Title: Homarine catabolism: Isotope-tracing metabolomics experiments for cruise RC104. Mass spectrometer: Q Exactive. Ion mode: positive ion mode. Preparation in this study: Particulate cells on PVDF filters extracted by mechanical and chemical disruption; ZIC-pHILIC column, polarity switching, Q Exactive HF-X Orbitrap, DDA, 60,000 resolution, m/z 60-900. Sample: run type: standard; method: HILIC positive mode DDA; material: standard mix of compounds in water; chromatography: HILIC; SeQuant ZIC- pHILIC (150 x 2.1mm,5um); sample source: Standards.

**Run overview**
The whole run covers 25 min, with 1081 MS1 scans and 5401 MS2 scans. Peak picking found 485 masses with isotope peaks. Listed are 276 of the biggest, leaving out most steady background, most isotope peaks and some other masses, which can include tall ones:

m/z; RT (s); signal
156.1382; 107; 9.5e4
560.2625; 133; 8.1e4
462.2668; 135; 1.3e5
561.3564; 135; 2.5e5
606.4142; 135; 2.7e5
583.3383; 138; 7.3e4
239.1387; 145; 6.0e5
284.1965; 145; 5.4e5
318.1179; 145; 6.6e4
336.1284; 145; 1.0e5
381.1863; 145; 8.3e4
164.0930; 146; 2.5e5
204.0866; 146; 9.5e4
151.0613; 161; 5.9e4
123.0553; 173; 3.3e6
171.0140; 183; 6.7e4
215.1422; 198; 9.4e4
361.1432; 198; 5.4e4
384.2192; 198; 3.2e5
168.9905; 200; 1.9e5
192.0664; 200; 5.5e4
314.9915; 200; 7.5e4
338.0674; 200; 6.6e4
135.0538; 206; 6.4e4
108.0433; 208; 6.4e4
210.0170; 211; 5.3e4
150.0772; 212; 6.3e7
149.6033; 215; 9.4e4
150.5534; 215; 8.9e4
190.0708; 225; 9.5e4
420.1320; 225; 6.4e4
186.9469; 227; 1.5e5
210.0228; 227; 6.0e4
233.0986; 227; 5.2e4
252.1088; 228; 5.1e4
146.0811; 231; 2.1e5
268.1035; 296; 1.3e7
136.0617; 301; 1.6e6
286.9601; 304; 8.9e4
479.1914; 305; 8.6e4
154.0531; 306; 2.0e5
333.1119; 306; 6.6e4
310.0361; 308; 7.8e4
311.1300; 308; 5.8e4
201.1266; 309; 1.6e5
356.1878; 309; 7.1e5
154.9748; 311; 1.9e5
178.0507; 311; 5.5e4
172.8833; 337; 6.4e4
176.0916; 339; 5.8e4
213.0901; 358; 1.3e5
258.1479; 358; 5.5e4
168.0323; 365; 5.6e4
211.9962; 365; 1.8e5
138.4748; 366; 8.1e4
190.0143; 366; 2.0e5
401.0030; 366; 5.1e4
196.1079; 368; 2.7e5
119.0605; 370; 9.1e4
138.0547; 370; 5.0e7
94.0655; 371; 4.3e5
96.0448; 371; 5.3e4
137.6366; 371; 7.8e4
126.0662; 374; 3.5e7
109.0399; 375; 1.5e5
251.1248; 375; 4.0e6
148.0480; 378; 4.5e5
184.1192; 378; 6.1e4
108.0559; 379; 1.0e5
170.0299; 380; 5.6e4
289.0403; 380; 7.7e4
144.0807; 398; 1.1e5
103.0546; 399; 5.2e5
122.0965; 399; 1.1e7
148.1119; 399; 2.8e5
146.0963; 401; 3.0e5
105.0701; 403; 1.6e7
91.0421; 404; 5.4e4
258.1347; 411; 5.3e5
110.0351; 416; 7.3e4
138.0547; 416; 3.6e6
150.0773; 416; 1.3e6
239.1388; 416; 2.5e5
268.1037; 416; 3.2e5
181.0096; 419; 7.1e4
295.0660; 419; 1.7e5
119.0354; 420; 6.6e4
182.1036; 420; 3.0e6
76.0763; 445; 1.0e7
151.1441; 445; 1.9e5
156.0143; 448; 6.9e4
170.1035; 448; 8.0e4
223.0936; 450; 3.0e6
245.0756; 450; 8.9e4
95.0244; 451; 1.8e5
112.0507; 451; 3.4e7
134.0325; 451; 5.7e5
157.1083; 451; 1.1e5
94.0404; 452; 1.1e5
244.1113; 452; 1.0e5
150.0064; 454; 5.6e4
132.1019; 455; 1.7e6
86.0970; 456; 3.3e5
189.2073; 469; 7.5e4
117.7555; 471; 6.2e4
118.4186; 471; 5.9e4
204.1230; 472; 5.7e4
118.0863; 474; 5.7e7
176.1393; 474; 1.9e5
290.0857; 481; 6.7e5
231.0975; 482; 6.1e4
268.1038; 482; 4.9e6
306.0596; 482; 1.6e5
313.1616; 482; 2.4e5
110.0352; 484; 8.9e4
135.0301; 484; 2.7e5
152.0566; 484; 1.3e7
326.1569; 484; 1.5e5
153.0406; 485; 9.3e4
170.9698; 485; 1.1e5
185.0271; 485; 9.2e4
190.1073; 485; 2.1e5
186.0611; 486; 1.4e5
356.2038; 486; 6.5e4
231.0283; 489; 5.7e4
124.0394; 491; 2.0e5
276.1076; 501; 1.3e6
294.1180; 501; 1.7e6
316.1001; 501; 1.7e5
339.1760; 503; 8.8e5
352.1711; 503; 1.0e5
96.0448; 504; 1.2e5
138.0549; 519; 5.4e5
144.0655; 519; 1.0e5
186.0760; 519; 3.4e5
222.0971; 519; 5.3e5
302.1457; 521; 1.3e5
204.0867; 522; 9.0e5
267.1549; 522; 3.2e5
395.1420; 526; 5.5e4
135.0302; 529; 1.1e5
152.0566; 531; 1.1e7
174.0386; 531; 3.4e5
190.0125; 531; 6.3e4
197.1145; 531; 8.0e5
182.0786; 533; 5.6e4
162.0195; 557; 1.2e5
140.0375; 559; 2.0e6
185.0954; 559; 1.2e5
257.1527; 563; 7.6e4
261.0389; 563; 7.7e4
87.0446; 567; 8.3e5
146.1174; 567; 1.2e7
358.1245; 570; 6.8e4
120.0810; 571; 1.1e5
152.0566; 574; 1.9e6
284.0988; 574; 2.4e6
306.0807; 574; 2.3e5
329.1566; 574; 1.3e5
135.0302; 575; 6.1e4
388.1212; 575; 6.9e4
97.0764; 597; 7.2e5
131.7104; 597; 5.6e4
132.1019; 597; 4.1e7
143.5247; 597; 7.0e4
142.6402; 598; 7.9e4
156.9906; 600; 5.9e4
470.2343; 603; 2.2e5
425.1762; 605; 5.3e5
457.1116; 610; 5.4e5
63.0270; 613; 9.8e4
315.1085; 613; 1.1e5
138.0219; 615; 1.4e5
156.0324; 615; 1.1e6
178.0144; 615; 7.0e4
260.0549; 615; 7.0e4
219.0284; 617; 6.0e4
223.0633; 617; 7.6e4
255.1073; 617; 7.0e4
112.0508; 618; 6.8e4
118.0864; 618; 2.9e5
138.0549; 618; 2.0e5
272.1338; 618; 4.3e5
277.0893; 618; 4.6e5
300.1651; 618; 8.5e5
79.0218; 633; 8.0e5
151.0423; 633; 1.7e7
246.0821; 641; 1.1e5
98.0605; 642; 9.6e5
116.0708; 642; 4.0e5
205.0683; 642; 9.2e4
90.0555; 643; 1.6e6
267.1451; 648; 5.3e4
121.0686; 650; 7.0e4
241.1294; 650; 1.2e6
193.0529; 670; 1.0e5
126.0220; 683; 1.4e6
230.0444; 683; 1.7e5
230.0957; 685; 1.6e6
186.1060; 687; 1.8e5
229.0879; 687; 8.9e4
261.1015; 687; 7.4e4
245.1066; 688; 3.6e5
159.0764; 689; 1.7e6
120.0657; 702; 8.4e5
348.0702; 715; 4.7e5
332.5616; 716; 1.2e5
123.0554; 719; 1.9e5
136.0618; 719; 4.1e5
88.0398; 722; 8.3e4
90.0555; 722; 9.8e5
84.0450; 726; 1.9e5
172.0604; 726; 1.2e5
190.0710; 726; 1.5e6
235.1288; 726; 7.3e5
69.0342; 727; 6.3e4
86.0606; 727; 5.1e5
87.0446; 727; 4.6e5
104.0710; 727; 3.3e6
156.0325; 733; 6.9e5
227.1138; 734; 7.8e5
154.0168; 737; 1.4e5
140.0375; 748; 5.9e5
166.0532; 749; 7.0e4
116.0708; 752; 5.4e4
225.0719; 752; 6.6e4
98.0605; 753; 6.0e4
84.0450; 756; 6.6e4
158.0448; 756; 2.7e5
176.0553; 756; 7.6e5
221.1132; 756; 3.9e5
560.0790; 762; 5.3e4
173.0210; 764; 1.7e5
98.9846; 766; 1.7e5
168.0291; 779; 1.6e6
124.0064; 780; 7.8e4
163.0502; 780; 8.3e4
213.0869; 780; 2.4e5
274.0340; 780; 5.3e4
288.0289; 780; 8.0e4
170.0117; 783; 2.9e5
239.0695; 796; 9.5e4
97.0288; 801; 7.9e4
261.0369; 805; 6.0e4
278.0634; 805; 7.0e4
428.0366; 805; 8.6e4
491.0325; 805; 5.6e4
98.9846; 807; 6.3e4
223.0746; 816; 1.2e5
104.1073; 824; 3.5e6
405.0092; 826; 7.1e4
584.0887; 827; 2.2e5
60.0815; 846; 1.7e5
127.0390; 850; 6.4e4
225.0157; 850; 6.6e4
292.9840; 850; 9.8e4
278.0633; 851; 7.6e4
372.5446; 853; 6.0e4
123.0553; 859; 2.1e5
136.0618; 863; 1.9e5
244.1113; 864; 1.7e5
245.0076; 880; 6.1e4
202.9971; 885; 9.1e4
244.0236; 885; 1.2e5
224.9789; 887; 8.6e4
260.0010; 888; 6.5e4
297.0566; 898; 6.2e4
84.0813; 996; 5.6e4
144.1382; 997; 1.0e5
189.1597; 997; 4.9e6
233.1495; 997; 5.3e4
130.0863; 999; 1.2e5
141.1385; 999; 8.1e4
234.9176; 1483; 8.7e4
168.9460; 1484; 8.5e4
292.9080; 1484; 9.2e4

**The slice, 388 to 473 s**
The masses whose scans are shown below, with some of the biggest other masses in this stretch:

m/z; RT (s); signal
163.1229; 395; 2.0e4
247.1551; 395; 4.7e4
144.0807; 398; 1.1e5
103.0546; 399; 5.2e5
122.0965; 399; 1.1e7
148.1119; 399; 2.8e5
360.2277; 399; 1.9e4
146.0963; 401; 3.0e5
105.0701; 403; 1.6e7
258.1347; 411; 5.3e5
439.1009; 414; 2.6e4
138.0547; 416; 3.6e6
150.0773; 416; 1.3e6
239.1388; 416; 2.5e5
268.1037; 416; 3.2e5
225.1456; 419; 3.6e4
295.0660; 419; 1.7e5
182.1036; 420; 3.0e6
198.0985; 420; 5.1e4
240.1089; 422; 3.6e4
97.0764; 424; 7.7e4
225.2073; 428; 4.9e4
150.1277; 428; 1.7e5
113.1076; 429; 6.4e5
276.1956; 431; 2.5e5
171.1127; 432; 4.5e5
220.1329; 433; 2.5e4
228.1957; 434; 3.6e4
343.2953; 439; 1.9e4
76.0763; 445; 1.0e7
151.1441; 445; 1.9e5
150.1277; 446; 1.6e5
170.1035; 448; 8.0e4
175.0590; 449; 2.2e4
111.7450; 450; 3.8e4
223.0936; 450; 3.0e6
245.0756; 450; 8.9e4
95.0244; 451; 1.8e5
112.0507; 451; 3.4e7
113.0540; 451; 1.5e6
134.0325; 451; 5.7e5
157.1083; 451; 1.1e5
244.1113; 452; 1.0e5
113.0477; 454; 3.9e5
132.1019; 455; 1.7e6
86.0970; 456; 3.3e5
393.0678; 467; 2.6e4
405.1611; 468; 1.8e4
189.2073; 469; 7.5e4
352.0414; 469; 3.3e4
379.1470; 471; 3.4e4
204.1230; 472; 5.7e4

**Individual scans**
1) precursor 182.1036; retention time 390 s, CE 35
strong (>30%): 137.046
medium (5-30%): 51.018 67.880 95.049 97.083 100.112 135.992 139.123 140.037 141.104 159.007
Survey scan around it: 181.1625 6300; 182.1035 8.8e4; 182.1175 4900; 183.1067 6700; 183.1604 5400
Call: Best ion formula, uncertain: C7H12N5O+. A better scan would help confirm this. Confidence 0.76.
Annotated peaks: m/z 137.046 C5H5N4O+ loss of C2H7N

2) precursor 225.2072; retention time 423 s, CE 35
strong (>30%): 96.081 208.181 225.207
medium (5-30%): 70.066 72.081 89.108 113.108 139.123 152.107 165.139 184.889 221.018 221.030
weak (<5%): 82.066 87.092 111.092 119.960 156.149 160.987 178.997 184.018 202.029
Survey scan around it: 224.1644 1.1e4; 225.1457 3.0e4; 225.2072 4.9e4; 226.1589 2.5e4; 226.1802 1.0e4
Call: C12H25N4+; most likely C12H24N4 as [M+H]+. No structure assigned. Confidence 0.89.
Chance of each structure for C12H24N4 [M+H]+: CC1CC2NC(C)NC3NC(C)CC(N1)C23, p=14% | 5,12-dimethyl-1,4,8,11-tetrazacyclotetradeca-4,11-diene, CC1=NCCNCCC(C)=NCCNCC1, p=10% | CC1CC2NC(C)CC3NC(C)CC(N1)N32, p=4% | not listed, p=72%
Annotated peaks: m/z 225.207 C12H25N4+ precursor | m/z 208.181 C12H22N3+ loss of NH3 | m/z 165.139 C10H17N2+ loss of C2H8N2 | m/z 156.149 C8H18N3+ loss of C4H7N | m/z 139.123 C8H15N2+ loss of C4H10N2 | m/z 113.108 C6H13N2+ loss of C6H12N2 | m/z 96.081 C6H10N+ loss of C6H15N3 | m/z 89.108 C4H13N2+ loss of C8H12N2 | m/z 82.066 C5H8N+ loss of C7H17N3 | m/z 72.081 C4H10N+ loss of C8H15N3 | m/z 70.066 C4H8N+ loss of C8H17N3

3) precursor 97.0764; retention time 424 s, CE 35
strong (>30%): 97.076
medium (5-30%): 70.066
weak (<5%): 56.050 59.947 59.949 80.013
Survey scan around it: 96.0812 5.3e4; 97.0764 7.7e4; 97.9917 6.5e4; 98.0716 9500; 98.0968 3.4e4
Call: Precursor loses HCN to 70.066. No formula scored well. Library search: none.

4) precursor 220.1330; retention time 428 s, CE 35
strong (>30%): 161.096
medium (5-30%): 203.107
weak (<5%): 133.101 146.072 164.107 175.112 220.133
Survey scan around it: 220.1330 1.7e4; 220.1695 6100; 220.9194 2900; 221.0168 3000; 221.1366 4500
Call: Composition C13H18NO2+; not identified further. Confidence 0.98.
Annotated peaks: m/z 220.133 C13H18NO2+ precursor | m/z 203.107 C13H15O2+ loss of NH3 | m/z 161.096 C11H13O+ loss of C2H5NO

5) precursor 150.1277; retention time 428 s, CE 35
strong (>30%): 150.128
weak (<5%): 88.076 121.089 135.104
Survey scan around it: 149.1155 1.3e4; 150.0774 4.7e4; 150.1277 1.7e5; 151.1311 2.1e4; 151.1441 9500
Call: Composition C10H16N+; not identified further. Confidence 1.00.
Annotated peaks: m/z 150.128 C10H16N+ precursor | m/z 135.104 C9H13N+• | m/z 121.089 C8H11N+•

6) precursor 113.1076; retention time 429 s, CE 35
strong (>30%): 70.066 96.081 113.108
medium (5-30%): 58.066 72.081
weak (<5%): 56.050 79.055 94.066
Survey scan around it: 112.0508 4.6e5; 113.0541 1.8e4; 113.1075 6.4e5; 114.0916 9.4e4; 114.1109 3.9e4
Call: C6H13N2+; most likely C6H12N2 as [M+H]+. No structure assigned. Confidence 0.96.
Annotated peaks: m/z 113.108 C6H13N2+ precursor | m/z 96.081 C6H10N+ loss of NH3 | m/z 72.081 C4H10N+ loss of C2H3N | m/z 70.066 C4H8N+ loss of C2H5N | m/z 58.066 C3H8N+ loss of C3H5N | m/z 56.050 C3H6N+ loss of C3H7N

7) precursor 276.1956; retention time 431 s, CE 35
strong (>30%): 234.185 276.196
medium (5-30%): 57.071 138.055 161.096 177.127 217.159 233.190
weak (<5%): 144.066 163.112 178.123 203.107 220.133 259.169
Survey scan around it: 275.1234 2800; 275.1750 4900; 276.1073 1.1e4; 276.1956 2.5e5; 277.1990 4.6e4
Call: Composition C17H26NO2+; not identified further. Confidence 0.93.
Annotated peaks: m/z 276.196 C17H26NO2+ precursor | m/z 259.169 C17H23O2+ loss of NH3 | m/z 234.185 C15H24NO+ loss of C2H2O | m/z 233.190 C16H25O+ loss of HNCO | m/z 220.133 C13H18NO2+ loss of C4H8 | m/z 217.159 C15H21O+ loss of C2H5NO | m/z 203.107 C13H15O2+ loss of C4H11N | m/z 177.127 C12H17O+ loss of C5H9NO | m/z 161.096 C11H13O+ loss of C6H13NO | m/z 138.055 C7H8NO2+ loss of C10H18 | m/z 57.071 C4H9+

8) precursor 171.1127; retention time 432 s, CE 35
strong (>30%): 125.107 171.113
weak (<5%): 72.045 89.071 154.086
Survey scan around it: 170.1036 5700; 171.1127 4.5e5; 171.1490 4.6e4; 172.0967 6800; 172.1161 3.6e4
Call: C8H15N2O2+; most likely C8H14N2O2 as [M+H]+. No structure assigned. Confidence 0.88.
Chance of each structure for C8H14N2O2 [M+H]+: CC1=NCCCCC(C(=O)O)N1, p=5% | 2-amino-4-(3,4-dihydro-2H-pyrrol-5-yl)butanoic acid, NC(CCC1=NCCC1)C(=O)O, p=5% | not listed, p=90%
Annotated peaks: m/z 171.113 C8H15N2O2+ precursor | m/z 154.086 C8H12NO2+ loss of NH3 | m/z 125.107 C7H13N2+ loss of CH2O2 | m/z 89.071 C3H9N2O+ loss of C5H6O

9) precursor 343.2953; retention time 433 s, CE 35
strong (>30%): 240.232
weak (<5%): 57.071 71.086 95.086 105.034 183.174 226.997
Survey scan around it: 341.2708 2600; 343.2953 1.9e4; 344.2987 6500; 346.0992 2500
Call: Putatively Lauramidopropyl betaine (C19H39N2O3, [M]+): CCCCCCCCCCCC(=O)NCCC[N+](C)(C)CC(=O)O Chain isomers are possible.
Annotated peaks: m/z 240.232 C15H30NO+ loss of C4H9NO2 | m/z 95.086 C7H11+ | m/z 71.086 C5H11+ | m/z 57.071 C4H9+

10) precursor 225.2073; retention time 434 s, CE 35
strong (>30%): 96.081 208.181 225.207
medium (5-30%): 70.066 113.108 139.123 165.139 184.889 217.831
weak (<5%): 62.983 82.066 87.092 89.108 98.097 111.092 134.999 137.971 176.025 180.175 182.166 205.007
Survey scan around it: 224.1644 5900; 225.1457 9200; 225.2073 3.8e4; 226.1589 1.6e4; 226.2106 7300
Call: C12H25N4+; most likely C12H24N4 as [M+H]+. No structure assigned. Confidence 0.91.
Chance of each structure for C12H24N4 [M+H]+: CC1CC2NC(C)NC3NC(C)CC(N1)C23, p=14% | 5,12-dimethyl-1,4,8,11-tetrazacyclotetradeca-4,11-diene, CC1=NCCNCCC(C)=NCCNCC1, p=10% | CC1CC2NC(C)CC3NC(C)CC(N1)N32, p=4% | not listed, p=72%
Annotated peaks: m/z 225.207 C12H25N4+ precursor | m/z 208.181 C12H22N3+ loss of NH3 | m/z 165.139 C10H17N2+ loss of C2H8N2 | m/z 139.123 C8H15N2+ loss of C4H10N2 | m/z 113.108 C6H13N2+ loss of C6H12N2 | m/z 96.081 C6H10N+ loss of C6H15N3 | m/z 82.066 C5H8N+ loss of C7H17N3 | m/z 70.066 C4H8N+ loss of C8H17N3

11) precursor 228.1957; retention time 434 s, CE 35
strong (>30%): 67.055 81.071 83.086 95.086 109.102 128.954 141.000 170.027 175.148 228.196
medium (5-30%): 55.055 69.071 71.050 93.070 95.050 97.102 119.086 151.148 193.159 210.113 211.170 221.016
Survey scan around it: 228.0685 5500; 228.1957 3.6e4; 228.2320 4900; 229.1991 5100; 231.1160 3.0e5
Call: Composition C13H26NO2+; not identified further. Confidence 1.00.
Annotated peaks: m/z 228.196 C13H26NO2+ precursor | m/z 211.170 C13H23O2+ loss of NH3 | m/z 193.159 C13H21O+ loss of H2O + NH3 | m/z 175.148 C13H19+ loss of 2 H2O + NH3 | m/z 151.148 C11H19+ loss of C2H7NO2 | m/z 119.086 C9H11+ | m/z 109.102 C8H13+ loss of C5H13NO2 | m/z 97.102 C7H13+ loss of C6H13NO2 | m/z 95.086 C7H11+ loss of C6H15NO2 | m/z 95.050 C6H7O+ | m/z 93.070 C7H9+ | m/z 83.086 C6H11+ loss of C7H15NO2 | m/z 81.071 C6H9+ loss of C7H17NO2 | m/z 71.050 C4H7O+ loss of C9H19NO | m/z 69.071 C5H9+ loss of C8H17NO2 | m/z 67.055 C5H7+ loss of C8H19NO2 | m/z 55.055 C4H7+ loss of C9H19NO2

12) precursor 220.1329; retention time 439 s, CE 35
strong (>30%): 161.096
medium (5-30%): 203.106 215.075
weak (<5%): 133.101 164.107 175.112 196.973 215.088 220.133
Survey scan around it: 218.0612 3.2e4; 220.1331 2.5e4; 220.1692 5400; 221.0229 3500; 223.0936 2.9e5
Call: Composition C13H18NO2+; not identified further. Confidence 0.98.
Annotated peaks: m/z 220.133 C13H18NO2+ precursor | m/z 203.106 C13H15O2+ loss of NH3 | m/z 161.096 C11H13O+ loss of C2H5NO

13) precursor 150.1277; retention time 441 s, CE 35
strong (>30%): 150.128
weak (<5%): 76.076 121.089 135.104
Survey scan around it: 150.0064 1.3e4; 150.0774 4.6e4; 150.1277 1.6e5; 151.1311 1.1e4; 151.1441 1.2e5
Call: Composition C10H16N+; not identified further. Confidence 0.99.
Annotated peaks: m/z 150.128 C10H16N+ precursor | m/z 135.104 C9H13N+• | m/z 121.089 C8H11N+•

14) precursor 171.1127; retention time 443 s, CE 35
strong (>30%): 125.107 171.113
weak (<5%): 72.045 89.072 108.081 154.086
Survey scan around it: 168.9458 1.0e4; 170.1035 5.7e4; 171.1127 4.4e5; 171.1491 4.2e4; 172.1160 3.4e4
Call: C8H15N2O2+; most likely C8H14N2O2 as [M+H]+. No structure assigned. Confidence 0.85.
Annotated peaks: m/z 171.113 C8H15N2O2+ precursor | m/z 154.086 C8H12NO2+ loss of NH3 | m/z 125.107 C7H13N2+ loss of CH2O2 | m/z 89.072 C3H9N2O+ loss of C5H6O | m/z 72.045 C3H6NO+ loss of C5H9NO

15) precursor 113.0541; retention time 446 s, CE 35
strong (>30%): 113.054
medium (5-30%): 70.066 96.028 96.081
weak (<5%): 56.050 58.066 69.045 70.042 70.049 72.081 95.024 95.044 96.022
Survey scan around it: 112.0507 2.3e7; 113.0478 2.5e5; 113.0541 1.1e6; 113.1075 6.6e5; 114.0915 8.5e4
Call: Best ion formula, uncertain: C4H6N3O+. What was isolated is the M+1 isotope of that ion.

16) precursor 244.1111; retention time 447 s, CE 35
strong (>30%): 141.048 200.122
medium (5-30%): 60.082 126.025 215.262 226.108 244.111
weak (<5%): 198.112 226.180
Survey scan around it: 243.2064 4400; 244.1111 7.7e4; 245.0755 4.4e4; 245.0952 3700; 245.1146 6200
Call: Likely S-methyl-ergothioneine, CSc1ncc(CC(C(=O)[O-])[N+](C)(C)C)[nH]1 (C10H17N3O2S, [M+H]+). Confidence 0.80. Likely class: Carboxylic acids and derivatives.
Chance of each structure for C10H17N3O2S [M+H]+: S-methyl-ergothioneine, CSc1ncc(CC(C(=O)[O-])[N+](C)(C)C)[nH]1, p=80% | not listed, p=20%
Annotated peaks: m/z 244.111 C10H18N3O2S+ precursor | m/z 200.122 C9H18N3S+ loss of CO2 | m/z 141.048 C6H9N2S+ loss of C4H9NO2 | m/z 126.025 C5H6N2S+• | m/z 60.082 C3H10N+ protonated trimethylamine

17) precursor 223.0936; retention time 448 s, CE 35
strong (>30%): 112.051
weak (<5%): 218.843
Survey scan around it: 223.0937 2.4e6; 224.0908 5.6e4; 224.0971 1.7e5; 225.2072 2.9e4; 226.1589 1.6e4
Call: Likely Cytosine, N=c1ccnc(O)[nH]1 (C4H5N3O, [2M+H]+). Confidence 0.85. Likely class: Diazines. This ion alone may not settle the call.
Annotated peaks: m/z 112.051 C4H6N3O+ loss of C4H5N3O

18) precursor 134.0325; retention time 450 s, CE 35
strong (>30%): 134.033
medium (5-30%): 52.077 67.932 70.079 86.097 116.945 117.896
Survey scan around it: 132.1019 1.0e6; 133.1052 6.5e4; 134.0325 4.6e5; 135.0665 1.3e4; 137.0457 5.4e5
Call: Appears at about the same time as scan 17, and together they fit one molecule, C4H5N3O, as [2M+H]+ there and [M+Na]+ here. So this ion is probably C4H5N3NaO+.

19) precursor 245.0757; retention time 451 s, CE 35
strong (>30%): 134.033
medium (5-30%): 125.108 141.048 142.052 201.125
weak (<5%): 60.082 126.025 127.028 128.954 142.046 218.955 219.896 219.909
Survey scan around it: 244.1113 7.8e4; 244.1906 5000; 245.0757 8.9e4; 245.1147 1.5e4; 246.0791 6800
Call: Appears at about the same time as scan 17, and the two masses fit one molecule, C4H5N3O, as [2M+H]+ there and [2M+Na]+ here. Likely Cytosine, N=c1ccnc(O)[nH]1 (C4H5N3O, [2M+Na]+). Confidence 0.85. Likely class: Diazines. This ion alone may not settle the call.
Annotated peaks: m/z 134.033 C4H5N3NaO+ loss of C4H5N3O

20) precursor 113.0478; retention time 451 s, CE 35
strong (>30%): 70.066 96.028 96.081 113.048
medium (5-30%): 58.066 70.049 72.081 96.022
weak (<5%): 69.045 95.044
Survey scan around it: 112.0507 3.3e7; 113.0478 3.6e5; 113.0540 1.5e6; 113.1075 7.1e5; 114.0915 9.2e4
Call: No formula scored well. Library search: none. The spectrum may be mixed.

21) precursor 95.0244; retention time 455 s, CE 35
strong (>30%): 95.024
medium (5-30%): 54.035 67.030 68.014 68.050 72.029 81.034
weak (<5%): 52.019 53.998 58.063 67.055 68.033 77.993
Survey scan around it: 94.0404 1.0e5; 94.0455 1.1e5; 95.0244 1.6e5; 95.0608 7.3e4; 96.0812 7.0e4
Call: Comes out with scan 17, and the two masses fit one molecule, C4H5N3O, as [2M+H]+ there and [M+H-NH3]+ here. Without that clue: Precursor loses HCN to 68.014, CO to 67.030, HNCO to 52.019. No formula scored well. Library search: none.

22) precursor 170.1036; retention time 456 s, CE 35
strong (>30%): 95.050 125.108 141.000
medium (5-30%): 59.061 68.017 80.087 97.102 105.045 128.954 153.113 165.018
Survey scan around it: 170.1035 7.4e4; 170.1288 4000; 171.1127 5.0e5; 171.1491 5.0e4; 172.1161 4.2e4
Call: By mass alone: 125.108 C7H13N2+, 97.102 C7H13+, 95.050 C6H7O+. No formula scored well. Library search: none.

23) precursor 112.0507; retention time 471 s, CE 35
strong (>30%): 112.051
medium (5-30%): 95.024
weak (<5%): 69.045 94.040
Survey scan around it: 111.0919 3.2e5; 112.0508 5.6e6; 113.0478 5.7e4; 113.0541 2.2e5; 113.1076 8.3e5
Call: This mass peaks at the same time as that of scan 17, and together they fit one molecule, C4H5N3O, as [2M+H]+ there and [M+H]+ here. Likely Cytosine, N=c1ccnc(O)[nH]1 (C4H5N3O, [M+H]+). Confidence 0.71. Likely class: Diazines.
Chance of each structure for C4H5N3O [M+H]+: Cytosine, N=c1ccnc(O)[nH]1, p=71% | not listed, p=29%
Annotated peaks: m/z 112.051 C4H6N3O+ precursor | m/z 95.024 C4H3N2O+ loss of NH3 | m/z 94.040 C4H4N3+ loss of H2O | m/z 69.045 C3H5N2+ loss of HNCO

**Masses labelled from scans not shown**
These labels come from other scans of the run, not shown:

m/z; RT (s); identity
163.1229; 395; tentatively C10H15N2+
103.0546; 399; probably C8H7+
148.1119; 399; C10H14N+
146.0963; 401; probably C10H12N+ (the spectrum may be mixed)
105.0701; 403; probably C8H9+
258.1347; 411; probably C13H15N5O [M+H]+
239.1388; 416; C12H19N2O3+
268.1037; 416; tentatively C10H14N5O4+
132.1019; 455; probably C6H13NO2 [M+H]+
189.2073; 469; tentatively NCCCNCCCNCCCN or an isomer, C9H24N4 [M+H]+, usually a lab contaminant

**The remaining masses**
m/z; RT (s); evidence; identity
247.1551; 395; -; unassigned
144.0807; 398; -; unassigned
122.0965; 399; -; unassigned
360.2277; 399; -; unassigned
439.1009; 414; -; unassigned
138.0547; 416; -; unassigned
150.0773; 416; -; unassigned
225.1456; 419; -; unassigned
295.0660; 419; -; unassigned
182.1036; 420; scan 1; tentatively C7H12N5O+
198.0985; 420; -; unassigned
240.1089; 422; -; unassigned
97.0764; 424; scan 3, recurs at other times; unassigned (perhaps background, or a peak's tail)
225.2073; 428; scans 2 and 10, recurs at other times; probably C12H24N4 [M+H]+ (perhaps background, or a peak's tail)
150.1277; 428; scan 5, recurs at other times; C10H16N+ (perhaps background, or a peak's tail)
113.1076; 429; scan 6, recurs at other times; probably C6H12N2 [M+H]+ (perhaps background, or a peak's tail)
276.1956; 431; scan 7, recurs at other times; C17H26NO2+ (perhaps background, or a peak's tail)
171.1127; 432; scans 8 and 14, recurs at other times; probably C8H14N2O2 [M+H]+ (perhaps background, or a peak's tail)
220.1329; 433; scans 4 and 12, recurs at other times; C13H18NO2+ (perhaps background, or a peak's tail)
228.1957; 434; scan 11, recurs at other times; C13H26NO2+ (perhaps background, or a peak's tail)
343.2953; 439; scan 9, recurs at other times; putatively Lauramidopropyl betaine or an isomer, C19H39N2O3 [M]+, usually a lab contaminant (perhaps background, or a peak's tail)
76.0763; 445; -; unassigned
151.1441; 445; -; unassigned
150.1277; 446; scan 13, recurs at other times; C10H16N+ (perhaps background, or a peak's tail)
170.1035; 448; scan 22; unassigned
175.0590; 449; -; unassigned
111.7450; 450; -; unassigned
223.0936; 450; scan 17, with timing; probably [2M+H]+ of the molecule that gives 112.0507 (likely Cytosine)
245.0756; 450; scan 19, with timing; probably [2M+Na]+ of the molecule that gives 112.0507 (likely Cytosine)
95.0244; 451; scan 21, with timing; probably [M+H-NH3]+ of the molecule that gives 112.0507 (likely Cytosine)
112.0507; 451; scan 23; likely Cytosine, C4H5N3O [M+H]+
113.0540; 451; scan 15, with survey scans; probably an isotope peak of 112.0507
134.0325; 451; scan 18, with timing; probably [M+Na]+ of the molecule that gives 112.0507 (likely Cytosine)
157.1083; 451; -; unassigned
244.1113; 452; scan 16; likely S-methyl-ergothioneine, C10H17N3O2S [M+H]+
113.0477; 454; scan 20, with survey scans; probably an isotope peak of 112.0507
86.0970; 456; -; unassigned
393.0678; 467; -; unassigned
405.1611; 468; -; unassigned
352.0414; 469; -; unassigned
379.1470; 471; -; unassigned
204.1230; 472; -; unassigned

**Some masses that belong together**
- At 451 s, 5 masses probably come from one molecule, likely Cytosine (C4H5N3O): 112.0507 [M+H]+, 134.0325 [M+Na]+, 223.0936 [2M+H]+, 245.0756 [2M+Na]+ and 95.0244 [M+H-NH3]+.